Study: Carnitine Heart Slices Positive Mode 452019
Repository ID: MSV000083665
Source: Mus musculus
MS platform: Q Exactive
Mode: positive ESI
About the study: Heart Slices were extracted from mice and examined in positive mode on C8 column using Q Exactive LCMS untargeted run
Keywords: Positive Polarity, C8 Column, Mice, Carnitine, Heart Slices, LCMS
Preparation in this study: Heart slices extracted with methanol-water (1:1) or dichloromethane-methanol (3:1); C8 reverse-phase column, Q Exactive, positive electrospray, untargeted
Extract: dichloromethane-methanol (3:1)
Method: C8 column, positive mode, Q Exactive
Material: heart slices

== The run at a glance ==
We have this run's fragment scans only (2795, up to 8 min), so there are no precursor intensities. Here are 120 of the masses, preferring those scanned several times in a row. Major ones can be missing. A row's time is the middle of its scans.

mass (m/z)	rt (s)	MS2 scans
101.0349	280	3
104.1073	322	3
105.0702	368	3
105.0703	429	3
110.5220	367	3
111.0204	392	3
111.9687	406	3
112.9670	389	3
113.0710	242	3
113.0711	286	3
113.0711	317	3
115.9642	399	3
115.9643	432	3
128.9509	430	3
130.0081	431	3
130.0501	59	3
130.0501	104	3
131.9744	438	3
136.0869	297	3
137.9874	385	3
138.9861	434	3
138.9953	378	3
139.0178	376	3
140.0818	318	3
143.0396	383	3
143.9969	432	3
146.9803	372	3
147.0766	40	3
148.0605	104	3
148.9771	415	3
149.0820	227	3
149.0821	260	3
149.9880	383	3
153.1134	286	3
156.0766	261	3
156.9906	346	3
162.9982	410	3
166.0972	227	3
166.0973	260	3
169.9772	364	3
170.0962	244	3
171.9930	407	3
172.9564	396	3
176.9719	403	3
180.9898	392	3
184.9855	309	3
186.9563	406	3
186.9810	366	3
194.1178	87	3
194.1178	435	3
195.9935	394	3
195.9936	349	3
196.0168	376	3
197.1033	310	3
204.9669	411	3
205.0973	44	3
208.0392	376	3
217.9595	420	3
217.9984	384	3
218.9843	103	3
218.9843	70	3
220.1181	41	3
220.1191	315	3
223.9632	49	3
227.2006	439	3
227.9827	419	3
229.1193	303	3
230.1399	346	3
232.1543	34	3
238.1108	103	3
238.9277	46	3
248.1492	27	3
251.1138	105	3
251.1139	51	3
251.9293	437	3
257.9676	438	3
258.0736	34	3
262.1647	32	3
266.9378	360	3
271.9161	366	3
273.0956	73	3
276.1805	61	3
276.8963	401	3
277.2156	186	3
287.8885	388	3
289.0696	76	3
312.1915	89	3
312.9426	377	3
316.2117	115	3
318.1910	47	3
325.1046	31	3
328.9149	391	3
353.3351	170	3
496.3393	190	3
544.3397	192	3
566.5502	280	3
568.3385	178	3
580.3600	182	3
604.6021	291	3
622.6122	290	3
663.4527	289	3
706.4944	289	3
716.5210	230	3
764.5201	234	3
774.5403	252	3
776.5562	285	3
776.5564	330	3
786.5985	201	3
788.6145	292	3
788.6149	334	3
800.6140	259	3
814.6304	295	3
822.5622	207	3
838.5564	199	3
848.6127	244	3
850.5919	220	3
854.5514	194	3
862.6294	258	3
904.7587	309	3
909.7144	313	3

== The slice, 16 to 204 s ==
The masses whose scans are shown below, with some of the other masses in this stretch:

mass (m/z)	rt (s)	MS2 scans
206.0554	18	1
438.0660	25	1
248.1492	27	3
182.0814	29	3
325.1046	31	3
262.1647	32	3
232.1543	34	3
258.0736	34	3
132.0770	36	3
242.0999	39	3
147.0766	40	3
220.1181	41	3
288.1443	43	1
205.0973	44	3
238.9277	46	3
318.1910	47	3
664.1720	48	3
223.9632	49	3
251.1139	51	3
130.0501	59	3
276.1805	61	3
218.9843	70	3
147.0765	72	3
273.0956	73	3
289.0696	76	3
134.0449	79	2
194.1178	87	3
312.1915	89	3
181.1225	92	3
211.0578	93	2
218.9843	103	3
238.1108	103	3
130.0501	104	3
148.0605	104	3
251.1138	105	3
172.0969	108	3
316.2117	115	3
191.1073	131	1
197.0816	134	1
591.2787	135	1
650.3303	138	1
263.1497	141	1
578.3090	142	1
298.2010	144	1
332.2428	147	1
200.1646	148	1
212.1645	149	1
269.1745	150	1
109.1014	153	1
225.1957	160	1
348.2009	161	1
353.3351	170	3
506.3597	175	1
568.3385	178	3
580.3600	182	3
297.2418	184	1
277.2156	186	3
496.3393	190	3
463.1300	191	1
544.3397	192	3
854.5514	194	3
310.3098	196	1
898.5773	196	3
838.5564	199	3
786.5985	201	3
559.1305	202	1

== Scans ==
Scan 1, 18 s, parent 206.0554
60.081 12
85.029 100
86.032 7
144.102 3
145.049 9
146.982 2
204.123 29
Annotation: Ion formula C5H14NNaO4P+; adduct and structure open. This ion alone may not settle the call.

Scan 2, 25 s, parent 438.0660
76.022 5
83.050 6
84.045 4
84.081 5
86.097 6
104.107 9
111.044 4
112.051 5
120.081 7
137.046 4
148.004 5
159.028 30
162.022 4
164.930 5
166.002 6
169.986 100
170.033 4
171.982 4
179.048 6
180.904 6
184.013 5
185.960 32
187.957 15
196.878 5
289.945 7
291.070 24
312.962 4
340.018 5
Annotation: Fragments with one fitting formula: 120.081 C8H10N+, 104.107 C5H14NO+, 86.097 C5H12N+, 84.081 C5H10N+, 83.050 C5H7O+.

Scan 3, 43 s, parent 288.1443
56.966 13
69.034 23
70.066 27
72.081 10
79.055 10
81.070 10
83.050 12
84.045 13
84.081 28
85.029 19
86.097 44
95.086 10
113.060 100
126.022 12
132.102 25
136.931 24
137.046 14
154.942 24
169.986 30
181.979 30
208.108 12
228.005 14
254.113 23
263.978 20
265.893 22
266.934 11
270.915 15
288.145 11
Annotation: Tentative composition C13H22NO6+. The call may need more than this one scan. Confidence 0.53.

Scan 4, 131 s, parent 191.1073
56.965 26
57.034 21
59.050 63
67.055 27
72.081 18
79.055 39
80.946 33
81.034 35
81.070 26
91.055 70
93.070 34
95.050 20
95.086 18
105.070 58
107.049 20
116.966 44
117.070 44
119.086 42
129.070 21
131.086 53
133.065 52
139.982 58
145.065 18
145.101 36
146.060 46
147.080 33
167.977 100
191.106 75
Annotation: Fragments with one fitting formula: 131.086 C10H11+, 117.070 C9H9+, 105.070 C8H9+, 91.055 C7H7+, 59.050 C3H7O+.

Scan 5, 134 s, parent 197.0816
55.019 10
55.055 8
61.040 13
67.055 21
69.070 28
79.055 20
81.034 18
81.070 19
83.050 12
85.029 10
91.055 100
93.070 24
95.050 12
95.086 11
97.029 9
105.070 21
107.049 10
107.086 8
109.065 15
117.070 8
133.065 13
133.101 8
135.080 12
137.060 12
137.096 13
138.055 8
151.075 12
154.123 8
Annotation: Assigned product ions: 93.070 C7H9+, 91.055 C7H7+, 69.070 C5H9+. Tentative composition C10H13O4+. Confidence 0.80.

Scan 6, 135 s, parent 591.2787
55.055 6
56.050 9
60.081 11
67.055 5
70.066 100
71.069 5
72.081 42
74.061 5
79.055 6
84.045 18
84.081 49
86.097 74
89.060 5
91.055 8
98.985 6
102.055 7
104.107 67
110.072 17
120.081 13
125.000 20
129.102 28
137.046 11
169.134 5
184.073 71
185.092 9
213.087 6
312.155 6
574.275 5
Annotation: Fragments with one fitting formula: 104.107 C5H14NO+, 86.097 C5H12N+, 84.081 C5H10N+, 72.081 C4H10N+, 70.066 C4H8N+.

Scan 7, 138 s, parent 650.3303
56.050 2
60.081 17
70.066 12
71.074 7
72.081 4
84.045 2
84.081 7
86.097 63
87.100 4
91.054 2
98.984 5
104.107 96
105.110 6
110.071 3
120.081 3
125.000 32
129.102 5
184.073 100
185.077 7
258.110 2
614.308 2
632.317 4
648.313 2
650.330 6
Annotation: Assigned product ions: 184.073 C5H15NO4P+, 125.000 C2H6O4P+, 104.107 C5H14NO+, 86.097 C5H12N+, 70.066 C4H8N+, 60.081 C3H10N+. Tentative composition C30H53NO12P+. Confidence 0.81.

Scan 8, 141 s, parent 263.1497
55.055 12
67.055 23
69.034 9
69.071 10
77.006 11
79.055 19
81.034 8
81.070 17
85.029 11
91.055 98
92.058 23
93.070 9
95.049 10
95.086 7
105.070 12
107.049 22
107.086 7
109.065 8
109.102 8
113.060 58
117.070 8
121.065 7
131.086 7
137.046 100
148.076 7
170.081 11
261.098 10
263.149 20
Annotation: Fragments: 137.046 C5H5N4O+, 91.055 C7H7+. Tentative composition C13H19N4O2+. Confidence 0.54.

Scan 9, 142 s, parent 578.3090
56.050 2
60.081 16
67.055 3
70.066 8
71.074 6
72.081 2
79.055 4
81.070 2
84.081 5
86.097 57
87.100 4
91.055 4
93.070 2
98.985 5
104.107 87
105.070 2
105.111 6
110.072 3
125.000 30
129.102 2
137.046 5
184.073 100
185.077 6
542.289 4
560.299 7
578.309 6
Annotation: Fragments with one fitting formula: 104.107 C5H14NO+, 86.097 C5H12N+, 84.081 C5H10N+, 70.066 C4H8N+, 60.081 C3H10N+. Formula candidates: C32H45NNaO7+, score 0.10.

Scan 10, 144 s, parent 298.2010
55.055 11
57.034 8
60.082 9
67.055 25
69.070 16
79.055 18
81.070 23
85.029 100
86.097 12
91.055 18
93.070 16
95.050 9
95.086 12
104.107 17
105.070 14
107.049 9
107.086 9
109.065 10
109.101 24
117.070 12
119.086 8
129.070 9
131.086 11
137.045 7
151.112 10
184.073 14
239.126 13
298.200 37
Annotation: Fragments: 109.101 C8H13+, 85.029 C4H5O2+, 67.055 C5H7+. Probably CAR 9:2, C16H27NO4, as [M+H]+. Confidence 0.77.

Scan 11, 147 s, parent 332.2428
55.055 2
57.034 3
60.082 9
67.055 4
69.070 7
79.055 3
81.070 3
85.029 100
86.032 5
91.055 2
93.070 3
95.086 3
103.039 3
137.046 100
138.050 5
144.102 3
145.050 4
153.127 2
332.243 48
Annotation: Peaks explained: 137.046 C4H9O5+, 85.029 C4H5O2+. Level 3: CAR 10:0;O | C17H33NO5 | [M+H]+.

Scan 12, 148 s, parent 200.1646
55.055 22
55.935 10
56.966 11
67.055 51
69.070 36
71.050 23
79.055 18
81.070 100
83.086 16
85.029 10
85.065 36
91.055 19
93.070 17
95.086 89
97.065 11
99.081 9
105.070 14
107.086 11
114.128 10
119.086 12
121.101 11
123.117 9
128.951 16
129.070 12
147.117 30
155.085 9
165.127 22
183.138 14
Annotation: Tentative composition C11H22NO2+. Confidence 0.85.

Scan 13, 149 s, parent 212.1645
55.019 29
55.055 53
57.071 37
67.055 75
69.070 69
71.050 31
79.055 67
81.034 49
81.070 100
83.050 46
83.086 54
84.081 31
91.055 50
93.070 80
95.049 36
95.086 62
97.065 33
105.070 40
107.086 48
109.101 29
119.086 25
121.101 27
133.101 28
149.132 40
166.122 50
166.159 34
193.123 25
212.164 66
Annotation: Fragments: 95.086 C7H11+, 93.070 C7H9+, 81.070 C6H9+, 79.055 C6H7+, 69.070 C5H9+, 67.055 C5H7+. Ion formula C12H22NO2+; adduct and structure open. Confidence 1.00.
Possible structures (probability):
- 12-amino-12-oxododecanoic acid, NC(=O)CCCCCCCCCCC(=O)O as [M+H-H2O]+ (in silico), p=0.06
- azacyclotridecane-2,13-dione, O=C1CCCCCCCCCCC(=O)N1 as [M+H]+, p=0.06
- none of these, p=0.88

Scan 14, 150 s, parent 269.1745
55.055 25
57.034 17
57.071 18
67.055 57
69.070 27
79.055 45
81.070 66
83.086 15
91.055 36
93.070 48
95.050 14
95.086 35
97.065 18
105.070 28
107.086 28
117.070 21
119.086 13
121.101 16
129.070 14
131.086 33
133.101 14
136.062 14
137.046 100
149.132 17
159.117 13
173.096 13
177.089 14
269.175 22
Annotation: Fragments: 95.086 C7H11+, 93.070 C7H9+, 91.055 C7H7+, 81.070 C6H9+, 79.055 C6H7+, 67.055 C5H7+. Ion formula C15H25O4+; adduct and structure open. Confidence 1.00.

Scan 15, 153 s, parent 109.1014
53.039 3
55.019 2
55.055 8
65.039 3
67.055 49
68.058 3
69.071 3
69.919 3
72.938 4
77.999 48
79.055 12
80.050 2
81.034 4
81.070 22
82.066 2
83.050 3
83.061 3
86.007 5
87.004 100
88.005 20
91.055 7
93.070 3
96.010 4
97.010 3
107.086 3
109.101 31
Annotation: Neutral losses: C2H4 to 81.070, C3H6 to 67.055. Ion formula C8H13+; adduct and structure open. Possibly formed in the source. Some main peaks are unassigned, so the spectrum may be mixed.

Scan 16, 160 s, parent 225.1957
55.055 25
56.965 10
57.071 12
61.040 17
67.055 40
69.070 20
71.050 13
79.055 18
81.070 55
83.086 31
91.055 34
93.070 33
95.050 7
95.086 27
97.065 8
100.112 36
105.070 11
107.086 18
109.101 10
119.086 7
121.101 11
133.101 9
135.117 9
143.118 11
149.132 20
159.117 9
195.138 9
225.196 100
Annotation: Assigned ions: 81.070 C6H9+, 67.055 C5H7+. Ion C13H25N2O+, likely [M+H]+ of C13H24N2O; structure open. Confidence 0.82.
Possible structures for C13H24N2O [M+H]+ (probability):
- Dicyclohexylurea, O=C(NC1CCCCC1)NC1CCCCC1, p=0.11
- none of these, p=0.89

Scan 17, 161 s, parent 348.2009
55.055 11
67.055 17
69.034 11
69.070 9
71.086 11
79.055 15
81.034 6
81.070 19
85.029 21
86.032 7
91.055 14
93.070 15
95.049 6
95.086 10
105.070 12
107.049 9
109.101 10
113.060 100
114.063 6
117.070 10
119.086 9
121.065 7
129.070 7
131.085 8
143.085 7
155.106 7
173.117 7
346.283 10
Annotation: Ion C16H30NO7+, likely [M+NH4]+ of C16H26O7; structure open. This scan alone may not settle the call. Confidence 0.77.
Possible structures for C16H26O7 [M+NH4]+ (probability):
- Tetraethylene glycol dimethacrylate, C=C(C)C(=O)OCCOCCOCCOCCOC(=O)C(=C)C, p=0.37
- none of these, p=0.63

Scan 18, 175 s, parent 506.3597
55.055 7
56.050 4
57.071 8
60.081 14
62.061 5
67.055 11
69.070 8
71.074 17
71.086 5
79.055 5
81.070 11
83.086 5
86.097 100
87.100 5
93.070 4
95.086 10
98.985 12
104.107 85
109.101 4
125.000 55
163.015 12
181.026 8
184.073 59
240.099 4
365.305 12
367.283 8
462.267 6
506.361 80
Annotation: Fragment formulas: 184.073 C5H15NO4P+, 104.107 C5H14NO+, 86.097 C5H12N+. Ion C26H53NO6P+, likely [M+H]+ of C26H52NO6P; structure open. Confidence 0.91. Class: Glycerophospholipids.

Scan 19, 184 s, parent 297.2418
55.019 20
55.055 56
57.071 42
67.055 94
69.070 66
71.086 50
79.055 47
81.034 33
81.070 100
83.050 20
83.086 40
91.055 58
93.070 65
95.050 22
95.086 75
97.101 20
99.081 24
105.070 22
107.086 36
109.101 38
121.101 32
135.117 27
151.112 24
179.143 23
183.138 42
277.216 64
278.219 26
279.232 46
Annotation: Neutral losses: H2O to 279.232. Assigned ions: 95.086 C7H11+, 81.070 C6H9+, 69.070 C5H9+, 67.055 C5H7+. Tentatively the lipid FA 18:1;O2 (C18H34O4, [M+H-H2O]+). Confidence 0.52.

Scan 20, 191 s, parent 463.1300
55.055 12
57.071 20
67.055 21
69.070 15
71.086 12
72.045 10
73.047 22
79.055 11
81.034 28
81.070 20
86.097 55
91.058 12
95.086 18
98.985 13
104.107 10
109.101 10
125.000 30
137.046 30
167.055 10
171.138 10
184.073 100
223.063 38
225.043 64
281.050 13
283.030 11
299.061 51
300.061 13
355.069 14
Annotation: Fragments with one fitting formula: 86.097 C5H12N+, 81.070 C6H9+, 81.034 C5H5O+, 67.055 C5H7+, 57.071 C4H9+. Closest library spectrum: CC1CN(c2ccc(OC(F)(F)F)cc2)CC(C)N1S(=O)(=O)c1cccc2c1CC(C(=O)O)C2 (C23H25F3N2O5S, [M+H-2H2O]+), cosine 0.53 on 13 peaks; too weak to name it.

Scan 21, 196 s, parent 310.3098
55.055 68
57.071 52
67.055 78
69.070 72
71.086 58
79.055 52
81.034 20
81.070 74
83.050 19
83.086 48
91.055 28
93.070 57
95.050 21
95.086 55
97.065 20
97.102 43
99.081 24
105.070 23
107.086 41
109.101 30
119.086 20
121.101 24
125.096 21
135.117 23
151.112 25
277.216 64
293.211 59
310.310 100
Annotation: Fragment formulas: 81.070 C6H9+, 69.070 C5H9+, 67.055 C5H7+, 55.055 C4H7+. Tentative composition C20H40NO+. Confidence 0.81.

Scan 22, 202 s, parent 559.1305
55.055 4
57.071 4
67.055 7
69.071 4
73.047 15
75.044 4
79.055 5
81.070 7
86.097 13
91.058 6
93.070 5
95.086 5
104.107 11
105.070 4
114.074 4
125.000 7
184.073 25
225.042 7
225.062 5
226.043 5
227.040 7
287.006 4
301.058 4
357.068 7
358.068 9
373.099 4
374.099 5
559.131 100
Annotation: Fragments with one fitting formula: 104.107 C5H14NO+, 95.086 C7H11+, 86.097 C5H12N+, 81.070 C6H9+, 67.055 C5H7+.

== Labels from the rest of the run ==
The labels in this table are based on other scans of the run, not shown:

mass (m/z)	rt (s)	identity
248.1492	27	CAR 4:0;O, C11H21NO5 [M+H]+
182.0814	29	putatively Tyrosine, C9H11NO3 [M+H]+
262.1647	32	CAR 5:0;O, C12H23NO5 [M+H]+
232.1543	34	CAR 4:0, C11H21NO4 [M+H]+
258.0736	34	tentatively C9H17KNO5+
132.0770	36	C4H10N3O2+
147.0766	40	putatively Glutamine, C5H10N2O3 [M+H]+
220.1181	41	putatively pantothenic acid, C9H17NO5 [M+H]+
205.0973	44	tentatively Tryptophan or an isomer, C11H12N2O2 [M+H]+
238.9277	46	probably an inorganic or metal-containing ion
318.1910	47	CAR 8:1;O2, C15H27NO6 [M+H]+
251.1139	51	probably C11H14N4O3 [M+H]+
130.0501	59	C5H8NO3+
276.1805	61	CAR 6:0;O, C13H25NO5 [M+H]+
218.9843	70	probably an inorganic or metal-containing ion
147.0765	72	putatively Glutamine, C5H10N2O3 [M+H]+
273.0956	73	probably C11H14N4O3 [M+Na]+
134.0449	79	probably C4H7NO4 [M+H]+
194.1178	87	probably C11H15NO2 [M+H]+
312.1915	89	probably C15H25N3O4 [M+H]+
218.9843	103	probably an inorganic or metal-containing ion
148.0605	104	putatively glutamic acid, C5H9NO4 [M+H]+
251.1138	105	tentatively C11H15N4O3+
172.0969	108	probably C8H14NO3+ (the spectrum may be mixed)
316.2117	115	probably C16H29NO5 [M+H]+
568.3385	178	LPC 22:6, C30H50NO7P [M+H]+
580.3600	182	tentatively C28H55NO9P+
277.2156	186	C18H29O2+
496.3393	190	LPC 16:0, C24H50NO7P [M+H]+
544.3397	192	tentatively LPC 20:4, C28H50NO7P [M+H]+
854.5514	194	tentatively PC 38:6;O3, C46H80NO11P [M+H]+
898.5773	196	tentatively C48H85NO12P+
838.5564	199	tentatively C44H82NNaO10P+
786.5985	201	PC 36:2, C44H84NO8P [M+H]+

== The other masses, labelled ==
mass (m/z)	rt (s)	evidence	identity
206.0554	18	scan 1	probably C5H14NNaO4P+
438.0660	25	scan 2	unlabelled
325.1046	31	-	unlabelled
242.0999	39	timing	probably [M+Na]+ of the molecule that gives 220.1181 (putatively pantothenic acid)
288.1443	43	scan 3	tentatively C13H22NO6+
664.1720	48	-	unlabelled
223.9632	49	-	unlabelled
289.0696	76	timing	probably [M+K]+ of the molecule that gives 273.0956 (C11H14N4O3)
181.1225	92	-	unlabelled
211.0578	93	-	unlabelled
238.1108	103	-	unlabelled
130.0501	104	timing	probably [M+H-H2O]+ of the molecule that gives 148.0605 (putatively glutamic acid)
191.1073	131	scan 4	unlabelled
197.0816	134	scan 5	tentatively C10H13O4+
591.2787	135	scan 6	unlabelled
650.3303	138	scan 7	tentatively C30H53NO12P+
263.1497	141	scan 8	tentatively C13H19N4O2+
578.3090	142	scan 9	unlabelled
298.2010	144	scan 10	likely CAR 9:2, C16H27NO4 [M+H]+
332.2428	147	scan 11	CAR 10:0;O, C17H33NO5 [M+H]+
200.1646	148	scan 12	tentatively C11H22NO2+
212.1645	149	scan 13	C12H22NO2+
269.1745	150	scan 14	C15H25O4+
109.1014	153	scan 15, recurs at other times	probably C8H13+ (the spectrum may be mixed) (perhaps background, or a peak's tail)
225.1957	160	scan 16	probably C13H24N2O [M+H]+
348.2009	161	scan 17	probably C16H26O7 [M+NH4]+
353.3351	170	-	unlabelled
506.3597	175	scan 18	probably C26H52NO6P [M+H]+
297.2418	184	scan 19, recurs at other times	tentatively FA 18:1;O2, C18H34O4 [M+H-H2O]+ (perhaps background, or a peak's tail)
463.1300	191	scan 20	unlabelled
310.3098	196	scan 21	tentatively C20H40NO+
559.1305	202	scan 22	unlabelled

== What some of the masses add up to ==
- At 41 s, 2 masses probably come from one molecule, putatively pantothenic acid (C9H17NO5): 220.1181 [M+H]+ and 242.0999 [M+Na]+.
- At 73 s, 2 masses probably come from one molecule, C11H14N4O3: 273.0956 [M+Na]+ and 289.0696 [M+K]+.
- At 104 s, 2 masses probably come from one molecule, putatively glutamic acid (C5H9NO4): 148.0605 [M+H]+ and 130.0501 [M+H-H2O]+.